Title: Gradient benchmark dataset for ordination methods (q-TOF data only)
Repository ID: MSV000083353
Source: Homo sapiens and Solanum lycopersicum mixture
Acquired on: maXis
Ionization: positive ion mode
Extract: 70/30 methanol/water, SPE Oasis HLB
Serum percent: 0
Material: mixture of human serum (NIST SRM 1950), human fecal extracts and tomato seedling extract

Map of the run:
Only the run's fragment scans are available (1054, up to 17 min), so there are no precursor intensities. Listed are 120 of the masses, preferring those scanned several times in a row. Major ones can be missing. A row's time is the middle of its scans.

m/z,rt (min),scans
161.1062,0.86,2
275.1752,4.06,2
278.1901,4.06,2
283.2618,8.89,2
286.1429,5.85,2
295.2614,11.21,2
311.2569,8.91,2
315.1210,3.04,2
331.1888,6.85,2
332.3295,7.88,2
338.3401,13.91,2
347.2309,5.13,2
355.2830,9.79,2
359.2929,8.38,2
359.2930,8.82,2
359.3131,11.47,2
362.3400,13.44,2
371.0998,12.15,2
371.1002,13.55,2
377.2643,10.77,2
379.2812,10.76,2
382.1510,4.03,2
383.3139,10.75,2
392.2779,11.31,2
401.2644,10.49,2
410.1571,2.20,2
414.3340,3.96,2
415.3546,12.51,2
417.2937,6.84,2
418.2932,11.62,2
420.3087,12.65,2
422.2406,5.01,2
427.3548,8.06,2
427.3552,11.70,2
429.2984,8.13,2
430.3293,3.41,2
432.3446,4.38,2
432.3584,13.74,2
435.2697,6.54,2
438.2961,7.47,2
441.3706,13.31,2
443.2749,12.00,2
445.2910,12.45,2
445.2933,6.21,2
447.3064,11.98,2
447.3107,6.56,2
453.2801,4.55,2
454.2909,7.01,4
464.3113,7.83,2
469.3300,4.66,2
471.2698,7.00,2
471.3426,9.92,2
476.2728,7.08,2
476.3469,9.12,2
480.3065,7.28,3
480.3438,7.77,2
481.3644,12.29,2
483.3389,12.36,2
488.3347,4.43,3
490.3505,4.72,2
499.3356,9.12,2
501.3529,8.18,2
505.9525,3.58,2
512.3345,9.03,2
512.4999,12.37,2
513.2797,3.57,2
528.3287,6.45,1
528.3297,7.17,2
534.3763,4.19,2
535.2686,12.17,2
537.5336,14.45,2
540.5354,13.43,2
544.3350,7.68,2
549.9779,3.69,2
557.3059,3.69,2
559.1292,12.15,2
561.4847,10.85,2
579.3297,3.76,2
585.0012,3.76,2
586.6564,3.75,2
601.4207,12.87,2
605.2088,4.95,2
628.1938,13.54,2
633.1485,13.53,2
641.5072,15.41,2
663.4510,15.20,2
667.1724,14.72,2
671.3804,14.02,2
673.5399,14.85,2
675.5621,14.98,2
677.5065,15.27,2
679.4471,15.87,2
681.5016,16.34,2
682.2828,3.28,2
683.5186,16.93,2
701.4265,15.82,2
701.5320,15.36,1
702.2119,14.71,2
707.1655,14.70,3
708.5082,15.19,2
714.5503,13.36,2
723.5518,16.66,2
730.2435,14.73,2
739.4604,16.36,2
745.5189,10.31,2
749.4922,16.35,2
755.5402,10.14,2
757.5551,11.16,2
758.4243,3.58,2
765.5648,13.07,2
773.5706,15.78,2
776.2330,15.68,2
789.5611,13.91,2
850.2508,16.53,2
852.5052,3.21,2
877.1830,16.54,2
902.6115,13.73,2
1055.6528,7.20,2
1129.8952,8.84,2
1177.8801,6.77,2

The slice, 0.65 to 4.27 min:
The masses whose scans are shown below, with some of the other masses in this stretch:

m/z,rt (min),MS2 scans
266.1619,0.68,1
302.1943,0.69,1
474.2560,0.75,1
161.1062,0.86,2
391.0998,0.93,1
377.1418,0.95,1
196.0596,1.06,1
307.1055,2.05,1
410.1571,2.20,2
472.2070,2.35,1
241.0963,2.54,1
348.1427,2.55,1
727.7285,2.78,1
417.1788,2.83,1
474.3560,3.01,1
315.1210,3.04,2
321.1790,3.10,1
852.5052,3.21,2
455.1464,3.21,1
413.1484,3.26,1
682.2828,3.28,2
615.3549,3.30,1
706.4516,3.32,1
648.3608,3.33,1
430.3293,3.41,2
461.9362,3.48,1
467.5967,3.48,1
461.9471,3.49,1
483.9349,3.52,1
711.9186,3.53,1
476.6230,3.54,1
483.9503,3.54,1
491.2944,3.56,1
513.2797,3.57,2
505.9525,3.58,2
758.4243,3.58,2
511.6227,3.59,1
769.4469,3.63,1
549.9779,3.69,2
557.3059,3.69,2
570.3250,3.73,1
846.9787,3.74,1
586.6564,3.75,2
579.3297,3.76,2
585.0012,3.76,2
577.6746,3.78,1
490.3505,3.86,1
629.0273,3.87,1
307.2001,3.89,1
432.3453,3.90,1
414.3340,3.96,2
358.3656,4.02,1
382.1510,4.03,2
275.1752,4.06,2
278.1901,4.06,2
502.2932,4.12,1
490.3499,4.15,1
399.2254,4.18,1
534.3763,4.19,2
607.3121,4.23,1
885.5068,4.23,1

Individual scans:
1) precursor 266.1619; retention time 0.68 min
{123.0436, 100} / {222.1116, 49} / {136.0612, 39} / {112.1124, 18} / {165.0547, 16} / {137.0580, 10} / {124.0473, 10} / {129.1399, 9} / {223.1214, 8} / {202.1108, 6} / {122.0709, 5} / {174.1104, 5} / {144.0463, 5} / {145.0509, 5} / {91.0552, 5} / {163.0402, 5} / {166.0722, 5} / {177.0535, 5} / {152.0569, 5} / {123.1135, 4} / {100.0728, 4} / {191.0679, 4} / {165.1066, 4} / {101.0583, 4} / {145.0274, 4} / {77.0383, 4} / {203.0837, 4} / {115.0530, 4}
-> Small ions: 122.0709 C6H8N3+, 112.1124 C7H14N+.

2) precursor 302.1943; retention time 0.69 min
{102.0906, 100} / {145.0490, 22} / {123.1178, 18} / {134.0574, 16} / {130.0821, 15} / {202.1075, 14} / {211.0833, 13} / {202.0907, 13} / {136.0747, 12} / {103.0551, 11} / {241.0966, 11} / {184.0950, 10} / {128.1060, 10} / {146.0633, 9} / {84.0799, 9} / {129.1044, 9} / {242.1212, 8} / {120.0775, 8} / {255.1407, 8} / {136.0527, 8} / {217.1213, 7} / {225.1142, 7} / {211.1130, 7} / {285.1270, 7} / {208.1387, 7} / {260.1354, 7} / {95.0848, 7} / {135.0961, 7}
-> Ion formula probably C15H28NO5+. Estimated probability 0.63.
Peak assignments: 217.1213 C14H17O2+ | 202.1075 C9H16NO4+ | 145.0490 C6H9O4+ | 136.0747 C8H10NO+ | 128.1060 C7H14NO+ | 103.0551 C8H7+ | 102.0906 C5H12NO+ | 95.0848 C7H11+ | 84.0799 C5H10N+

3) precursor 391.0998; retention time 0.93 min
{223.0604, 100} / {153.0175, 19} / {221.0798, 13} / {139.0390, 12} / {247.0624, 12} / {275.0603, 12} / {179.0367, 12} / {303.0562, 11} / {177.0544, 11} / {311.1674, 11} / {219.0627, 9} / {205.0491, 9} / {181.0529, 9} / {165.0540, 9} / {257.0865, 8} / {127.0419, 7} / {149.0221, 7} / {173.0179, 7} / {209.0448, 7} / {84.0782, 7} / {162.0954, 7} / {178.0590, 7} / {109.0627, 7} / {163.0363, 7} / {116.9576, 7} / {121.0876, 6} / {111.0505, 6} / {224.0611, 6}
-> Ion formula probably C19H19O9+. Estimated probability 0.54.
Peak assignments: 223.0604 C11H11O5+ | 221.0798 C12H13O4+ | 209.0448 C10H9O5+ | 205.0491 C11H9O4+ | 177.0544 C10H9O3+ | 165.0540 C9H9O3+ | 153.0175 C7H5O4+ | 149.0221 C8H5O3+ | 139.0390 C7H7O3+

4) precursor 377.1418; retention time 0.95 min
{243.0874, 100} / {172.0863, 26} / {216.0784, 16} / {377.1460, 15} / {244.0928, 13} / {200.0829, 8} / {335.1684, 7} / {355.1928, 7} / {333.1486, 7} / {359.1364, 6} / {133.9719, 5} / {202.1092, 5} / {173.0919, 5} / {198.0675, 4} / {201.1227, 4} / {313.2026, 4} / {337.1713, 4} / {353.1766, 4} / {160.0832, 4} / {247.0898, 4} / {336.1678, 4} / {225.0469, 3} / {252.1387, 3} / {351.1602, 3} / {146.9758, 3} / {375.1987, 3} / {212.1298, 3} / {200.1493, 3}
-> Tentatively Riboflavin, Cc1cc2nc3c(=O)[nH]c(=O)nc-3n(CC(O)C(O)C(O)CO)c2cc1C (C17H20N4O6, [M+H]+). A better scan would help confirm this. Estimated probability 0.69.
Chance of each structure for C17H20N4O6 [M+H]+: Riboflavin, Cc1cc2nc3c(=O)[nH]c(=O)nc-3n(CC(O)C(O)C(O)CO)c2cc1C (0.69) | Cc1cc2nc3[nH]c(=O)n(CC(O)C(O)C(O)CO)c(=O)c3nc2cc1C (0.05) | Cc1cc2nc(-c3nnco3)c(=O)n(CC(O)C(O)C(O)CO)c2cc1C (0.03) | Cc1cccc2c1nc1c(=O)n(C)c(=O)nc-1n2CC(O)C(O)C(O)CO (0.03) | other (0.20)
Peak assignments: 377.1460 precursor | 243.0874 C12H11N4O2+ | 216.0784 C13H12O3+• | 201.1227 C9H17N2O3+ | 172.0863 C10H10N3+ | 133.9719 C2NO6+

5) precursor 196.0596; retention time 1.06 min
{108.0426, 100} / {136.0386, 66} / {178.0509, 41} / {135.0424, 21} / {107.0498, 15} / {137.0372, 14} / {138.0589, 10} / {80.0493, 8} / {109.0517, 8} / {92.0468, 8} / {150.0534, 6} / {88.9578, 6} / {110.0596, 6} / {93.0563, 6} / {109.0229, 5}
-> Composition C9H10NO4+; not identified further. A better scan would help confirm this.

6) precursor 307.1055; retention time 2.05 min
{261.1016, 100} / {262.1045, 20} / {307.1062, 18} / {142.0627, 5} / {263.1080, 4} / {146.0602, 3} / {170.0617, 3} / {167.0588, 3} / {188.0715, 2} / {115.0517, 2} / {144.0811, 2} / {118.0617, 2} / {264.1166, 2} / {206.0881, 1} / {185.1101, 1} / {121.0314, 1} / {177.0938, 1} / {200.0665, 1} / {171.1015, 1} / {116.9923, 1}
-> Neutral losses: CH2O2 to 261.1016. Candidate ion formulas, none certain: C10H19N4O5S+ 0.14.

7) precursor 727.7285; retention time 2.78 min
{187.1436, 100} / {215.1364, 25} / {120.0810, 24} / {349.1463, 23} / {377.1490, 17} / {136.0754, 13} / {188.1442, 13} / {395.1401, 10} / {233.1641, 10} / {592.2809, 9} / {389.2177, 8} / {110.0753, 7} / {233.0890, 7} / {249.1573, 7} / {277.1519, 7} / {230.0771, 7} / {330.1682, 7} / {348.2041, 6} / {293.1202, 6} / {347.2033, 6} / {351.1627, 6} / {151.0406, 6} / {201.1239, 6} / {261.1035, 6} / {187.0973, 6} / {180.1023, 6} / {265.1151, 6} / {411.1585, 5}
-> Small ions: 136.0754 C8H10NO+, 120.0810 C8H10N+.

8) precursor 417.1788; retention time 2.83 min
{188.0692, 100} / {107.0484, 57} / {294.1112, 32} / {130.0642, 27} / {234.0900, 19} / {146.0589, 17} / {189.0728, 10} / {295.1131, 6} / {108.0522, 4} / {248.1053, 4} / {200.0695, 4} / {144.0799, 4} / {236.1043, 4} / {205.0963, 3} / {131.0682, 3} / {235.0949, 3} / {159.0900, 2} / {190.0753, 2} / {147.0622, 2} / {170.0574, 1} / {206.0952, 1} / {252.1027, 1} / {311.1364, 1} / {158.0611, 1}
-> Likely formula C25H24N2O4 ([M+H]+, ion C25H25N2O4+). Estimated probability 0.99.
Peak assignments: 294.1112 C18H16NO3+ | 234.0900 C16H12NO+ | 146.0589 C9H8NO+ | 130.0642 C9H8N+ | 107.0484 C7H7O+

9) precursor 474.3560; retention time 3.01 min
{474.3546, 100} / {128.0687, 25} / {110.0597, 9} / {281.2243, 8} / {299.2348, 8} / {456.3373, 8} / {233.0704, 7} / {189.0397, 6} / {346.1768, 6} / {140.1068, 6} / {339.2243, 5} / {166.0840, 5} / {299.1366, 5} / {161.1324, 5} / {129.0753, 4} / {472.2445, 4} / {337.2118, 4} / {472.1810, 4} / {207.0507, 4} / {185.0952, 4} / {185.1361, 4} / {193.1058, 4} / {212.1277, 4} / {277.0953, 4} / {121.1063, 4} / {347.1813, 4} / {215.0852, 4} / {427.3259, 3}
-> Ion formula probably C29H48NO4+.

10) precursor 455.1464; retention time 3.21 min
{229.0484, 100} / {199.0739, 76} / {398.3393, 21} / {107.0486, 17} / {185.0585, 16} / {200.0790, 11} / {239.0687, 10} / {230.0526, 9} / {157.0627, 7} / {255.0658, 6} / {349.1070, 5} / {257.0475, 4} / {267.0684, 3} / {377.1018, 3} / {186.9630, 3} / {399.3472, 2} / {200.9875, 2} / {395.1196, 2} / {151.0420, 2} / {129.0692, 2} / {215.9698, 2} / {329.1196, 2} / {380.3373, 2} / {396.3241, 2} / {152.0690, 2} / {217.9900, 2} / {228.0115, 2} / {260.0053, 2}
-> Candidate ion formulas, none certain: C20H27N2O8S+ 0.36.

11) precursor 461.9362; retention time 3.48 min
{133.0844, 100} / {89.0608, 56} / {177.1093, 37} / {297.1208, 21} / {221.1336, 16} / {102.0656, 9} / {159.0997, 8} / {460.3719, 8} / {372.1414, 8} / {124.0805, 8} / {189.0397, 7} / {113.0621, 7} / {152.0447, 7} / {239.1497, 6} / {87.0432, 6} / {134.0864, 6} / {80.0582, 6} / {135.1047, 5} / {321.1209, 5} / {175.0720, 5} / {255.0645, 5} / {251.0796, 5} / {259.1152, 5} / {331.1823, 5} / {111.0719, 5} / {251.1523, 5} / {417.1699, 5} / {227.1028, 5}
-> Small ions: 152.0447 C6H6N3O2+, 102.0656 C3H8N3O+, 87.0432 C4H7O2+.

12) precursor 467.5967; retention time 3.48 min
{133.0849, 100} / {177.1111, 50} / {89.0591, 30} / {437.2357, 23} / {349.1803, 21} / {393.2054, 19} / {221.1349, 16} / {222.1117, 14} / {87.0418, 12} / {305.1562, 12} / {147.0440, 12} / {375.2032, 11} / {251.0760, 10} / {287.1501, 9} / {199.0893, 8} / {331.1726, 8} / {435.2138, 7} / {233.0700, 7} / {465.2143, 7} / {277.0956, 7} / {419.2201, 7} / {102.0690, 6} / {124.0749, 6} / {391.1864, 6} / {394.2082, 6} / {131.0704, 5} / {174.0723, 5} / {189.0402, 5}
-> Small ions: 131.0704 C6H11O3+, 89.0591 C4H9O2+.

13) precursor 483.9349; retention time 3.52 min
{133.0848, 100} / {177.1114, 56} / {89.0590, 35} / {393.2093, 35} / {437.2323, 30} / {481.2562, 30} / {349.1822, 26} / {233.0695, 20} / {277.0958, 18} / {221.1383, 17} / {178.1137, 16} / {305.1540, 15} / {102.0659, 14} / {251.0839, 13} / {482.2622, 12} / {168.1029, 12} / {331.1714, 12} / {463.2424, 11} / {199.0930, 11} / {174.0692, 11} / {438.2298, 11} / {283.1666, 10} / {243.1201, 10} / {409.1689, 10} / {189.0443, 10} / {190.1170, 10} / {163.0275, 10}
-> Small ions: 102.0659 C3H8N3O+, 89.0590 C4H9O2+.

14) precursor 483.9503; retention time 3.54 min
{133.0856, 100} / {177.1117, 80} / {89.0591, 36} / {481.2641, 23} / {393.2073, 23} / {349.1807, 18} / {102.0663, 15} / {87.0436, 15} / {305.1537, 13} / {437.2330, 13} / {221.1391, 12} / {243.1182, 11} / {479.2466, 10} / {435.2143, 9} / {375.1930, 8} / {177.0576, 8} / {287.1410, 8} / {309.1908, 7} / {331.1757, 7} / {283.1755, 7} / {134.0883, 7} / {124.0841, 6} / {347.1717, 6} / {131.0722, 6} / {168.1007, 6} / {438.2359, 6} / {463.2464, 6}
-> Small ions: 133.0856 C6H13O3+, 89.0591 C4H9O2+, 87.0436 C4H7O2+.

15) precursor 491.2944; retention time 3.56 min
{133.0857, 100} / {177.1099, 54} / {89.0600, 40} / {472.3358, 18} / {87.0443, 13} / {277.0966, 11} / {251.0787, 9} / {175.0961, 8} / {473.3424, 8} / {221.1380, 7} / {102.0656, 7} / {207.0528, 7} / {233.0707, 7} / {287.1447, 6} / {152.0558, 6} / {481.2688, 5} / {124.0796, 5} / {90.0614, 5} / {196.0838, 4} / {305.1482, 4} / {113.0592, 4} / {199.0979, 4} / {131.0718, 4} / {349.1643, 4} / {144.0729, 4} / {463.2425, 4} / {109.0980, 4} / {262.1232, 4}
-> Small ions: 133.0857 C6H13O3+, 102.0656 C3H8N3O+, 89.0600 C4H9O2+, 87.0443 C4H7O2+.

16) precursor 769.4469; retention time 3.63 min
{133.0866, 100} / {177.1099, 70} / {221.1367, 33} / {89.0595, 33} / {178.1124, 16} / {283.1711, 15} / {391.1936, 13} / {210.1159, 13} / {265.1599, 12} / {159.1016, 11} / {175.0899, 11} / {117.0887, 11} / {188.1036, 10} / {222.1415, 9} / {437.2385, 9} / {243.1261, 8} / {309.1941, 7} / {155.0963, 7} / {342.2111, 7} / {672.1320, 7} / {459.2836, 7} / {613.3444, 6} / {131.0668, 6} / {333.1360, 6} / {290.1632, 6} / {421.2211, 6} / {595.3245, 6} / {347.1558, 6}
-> Small ions: 159.1016 C8H15O3+, 89.0595 C4H9O2+.

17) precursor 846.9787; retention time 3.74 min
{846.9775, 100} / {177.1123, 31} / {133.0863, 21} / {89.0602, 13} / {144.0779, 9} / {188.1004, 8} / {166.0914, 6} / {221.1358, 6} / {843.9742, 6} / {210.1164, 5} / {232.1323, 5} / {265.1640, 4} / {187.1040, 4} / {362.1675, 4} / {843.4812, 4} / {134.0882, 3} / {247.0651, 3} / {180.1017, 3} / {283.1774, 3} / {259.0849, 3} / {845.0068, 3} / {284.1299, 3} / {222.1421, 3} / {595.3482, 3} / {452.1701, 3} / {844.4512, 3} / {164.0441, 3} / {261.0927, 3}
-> Small ions: 133.0863 C6H13O3+, 89.0602 C4H9O2+.

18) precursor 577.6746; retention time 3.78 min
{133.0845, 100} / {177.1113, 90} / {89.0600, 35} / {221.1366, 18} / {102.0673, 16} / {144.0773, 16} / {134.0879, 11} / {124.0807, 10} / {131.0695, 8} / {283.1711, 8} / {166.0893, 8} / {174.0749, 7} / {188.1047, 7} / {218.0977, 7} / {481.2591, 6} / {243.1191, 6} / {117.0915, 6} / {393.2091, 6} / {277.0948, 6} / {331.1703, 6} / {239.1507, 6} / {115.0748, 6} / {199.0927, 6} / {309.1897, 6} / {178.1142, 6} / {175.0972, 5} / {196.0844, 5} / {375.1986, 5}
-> Small ions: 117.0915 C6H13O2+, 89.0600 C4H9O2+.

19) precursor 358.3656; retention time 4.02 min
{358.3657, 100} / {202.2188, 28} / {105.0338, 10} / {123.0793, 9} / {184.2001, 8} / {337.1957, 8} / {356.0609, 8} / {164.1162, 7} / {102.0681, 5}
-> Ion formula probably C22H48NO2+.

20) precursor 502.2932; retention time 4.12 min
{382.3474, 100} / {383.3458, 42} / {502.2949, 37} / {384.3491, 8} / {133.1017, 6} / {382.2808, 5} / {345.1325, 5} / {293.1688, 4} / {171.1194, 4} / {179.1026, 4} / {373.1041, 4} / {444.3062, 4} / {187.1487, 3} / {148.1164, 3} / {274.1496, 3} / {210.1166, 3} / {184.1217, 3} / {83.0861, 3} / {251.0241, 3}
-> Ion formula probably C27H45NNaO4S+. Another ion of the same compound would help confirm this.

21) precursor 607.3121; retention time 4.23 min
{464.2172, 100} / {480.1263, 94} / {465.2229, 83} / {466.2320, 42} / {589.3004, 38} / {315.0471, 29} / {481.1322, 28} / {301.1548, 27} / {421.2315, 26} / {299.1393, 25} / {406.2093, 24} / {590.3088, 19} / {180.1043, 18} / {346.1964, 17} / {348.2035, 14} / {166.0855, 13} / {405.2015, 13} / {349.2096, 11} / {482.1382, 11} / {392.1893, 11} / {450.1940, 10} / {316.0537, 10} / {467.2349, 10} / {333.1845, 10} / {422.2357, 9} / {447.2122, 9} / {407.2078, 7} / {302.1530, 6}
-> Likely formula C33H42N4O7 ([M+H]+, ion C33H43N4O7+). A better scan would help confirm this. Estimated probability 0.85.
Peak assignments: 590.3088 C33H42N4O6+• | 589.3004 C33H41N4O6+ loss of H2O | 466.2320 C26H32N3O5+ | 465.2229 C26H31N3O5+• | 464.2172 C26H30N3O5+ | 447.2122 C23H31N2O7+ | 421.2315 C22H33N2O6+ | 406.2093 C21H30N2O6+• | 405.2015 C21H29N2O6+ | 348.2035 C19H28N2O4+• | 346.1964 C15H28N3O6+ | 333.1845 C23H25O2+ | 315.0471 C14H9N3O6+• | 302.1530 C21H20NO+ | 301.1548 C17H21N2O3+ | 299.1393 C17H19N2O3+ | 166.0855 C9H12NO2+

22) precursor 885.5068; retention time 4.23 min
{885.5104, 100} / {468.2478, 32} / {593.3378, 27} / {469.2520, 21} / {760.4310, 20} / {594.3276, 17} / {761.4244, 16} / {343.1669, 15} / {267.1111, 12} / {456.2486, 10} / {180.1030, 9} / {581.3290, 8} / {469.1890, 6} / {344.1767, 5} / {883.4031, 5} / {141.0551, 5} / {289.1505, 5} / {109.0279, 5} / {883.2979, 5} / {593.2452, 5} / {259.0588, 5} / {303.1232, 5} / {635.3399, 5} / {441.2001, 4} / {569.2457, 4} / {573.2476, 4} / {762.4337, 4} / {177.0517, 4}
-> Small ions: 141.0551 C7H9O3+.

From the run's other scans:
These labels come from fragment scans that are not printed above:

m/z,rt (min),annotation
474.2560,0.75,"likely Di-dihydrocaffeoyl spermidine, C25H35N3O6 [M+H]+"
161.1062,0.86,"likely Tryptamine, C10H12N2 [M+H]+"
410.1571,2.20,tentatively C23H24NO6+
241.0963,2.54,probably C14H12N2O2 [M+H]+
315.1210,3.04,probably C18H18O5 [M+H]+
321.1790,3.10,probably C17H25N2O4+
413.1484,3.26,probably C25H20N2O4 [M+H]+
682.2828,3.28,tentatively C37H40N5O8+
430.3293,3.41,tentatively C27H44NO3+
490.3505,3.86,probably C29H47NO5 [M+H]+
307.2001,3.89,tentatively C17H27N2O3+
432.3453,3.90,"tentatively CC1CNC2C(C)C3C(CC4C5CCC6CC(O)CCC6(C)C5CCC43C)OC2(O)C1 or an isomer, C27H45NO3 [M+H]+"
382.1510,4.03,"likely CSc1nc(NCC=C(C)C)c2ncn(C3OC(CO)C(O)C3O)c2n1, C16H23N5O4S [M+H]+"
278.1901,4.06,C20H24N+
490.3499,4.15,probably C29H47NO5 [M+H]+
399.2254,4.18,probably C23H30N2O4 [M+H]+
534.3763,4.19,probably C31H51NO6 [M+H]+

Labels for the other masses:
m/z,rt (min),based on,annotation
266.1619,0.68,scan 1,unknown
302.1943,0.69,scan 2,tentatively C15H28NO5+
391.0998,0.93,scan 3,tentatively C19H19O9+
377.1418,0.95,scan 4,"tentatively Riboflavin, C17H20N4O6 [M+H]+"
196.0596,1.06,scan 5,probably C9H10NO4+
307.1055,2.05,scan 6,unknown
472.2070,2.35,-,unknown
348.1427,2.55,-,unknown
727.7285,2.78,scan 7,unknown
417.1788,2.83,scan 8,probably C25H24N2O4 [M+H]+
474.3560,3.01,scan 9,tentatively C29H48NO4+
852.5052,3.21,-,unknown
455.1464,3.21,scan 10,unknown
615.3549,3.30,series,"probably a PEG-type polymer or detergent, in a series 44.026 Da apart in neutral mass"
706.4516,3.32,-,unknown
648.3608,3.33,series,"probably a PEG-type polymer or detergent, in a series 44.026 Da apart in neutral mass"
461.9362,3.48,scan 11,unknown
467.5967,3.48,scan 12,unknown
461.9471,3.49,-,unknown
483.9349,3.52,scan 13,unknown
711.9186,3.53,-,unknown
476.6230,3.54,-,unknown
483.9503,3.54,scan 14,unknown
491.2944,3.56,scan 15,unknown
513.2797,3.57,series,"probably a PEG-type polymer or detergent, in a series 44.026 Da apart in neutral mass"
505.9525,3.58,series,"probably a PEG-type polymer or detergent, in a series 44.026 Da apart in neutral mass"
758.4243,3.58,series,"probably a PEG-type polymer or detergent, in a series 44.026 Da apart in neutral mass"
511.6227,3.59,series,"probably a PEG-type polymer or detergent, in a series 44.026 Da apart in neutral mass"
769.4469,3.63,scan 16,unknown
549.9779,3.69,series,"probably a PEG-type polymer or detergent, in a series 44.026 Da apart in neutral mass"
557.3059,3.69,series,"probably a PEG-type polymer or detergent, in a series 44.026 Da apart in neutral mass"
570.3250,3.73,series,"probably a PEG-type polymer or detergent, in a series 44.026 Da apart in neutral mass"
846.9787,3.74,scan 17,unknown
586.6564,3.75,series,"probably a PEG-type polymer or detergent, in a series 44.026 Da apart in neutral mass"
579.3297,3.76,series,"probably a PEG-type polymer or detergent, in a series 44.026 Da apart in neutral mass"
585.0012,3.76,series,"probably a PEG-type polymer or detergent, in a series 44.026 Da apart in neutral mass"
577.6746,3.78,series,"probably a PEG-type polymer or detergent, in a series 44.026 Da apart in neutral mass"
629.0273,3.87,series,"probably a PEG-type polymer or detergent, in a series 44.026 Da apart in neutral mass"
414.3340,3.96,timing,probably [M+H-H2O]+ of the molecule that gives 432.3453 (C27H45NO3)
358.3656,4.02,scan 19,tentatively C22H48NO2+
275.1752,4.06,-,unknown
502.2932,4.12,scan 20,tentatively C27H45NNaO4S+
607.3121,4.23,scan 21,probably C33H42N4O7 [M+H]+
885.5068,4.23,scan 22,unknown

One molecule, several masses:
- At 3.90 min, 2 masses probably come from one molecule, tentatively CC1CNC2C(C)C3C(CC4C5CCC6CC(O)CCC6(C)C5CCC43C)OC2(O)C1 or an isomer (C27H45NO3): 432.3453 [M+H]+ and 414.3340 [M+H-H2O]+.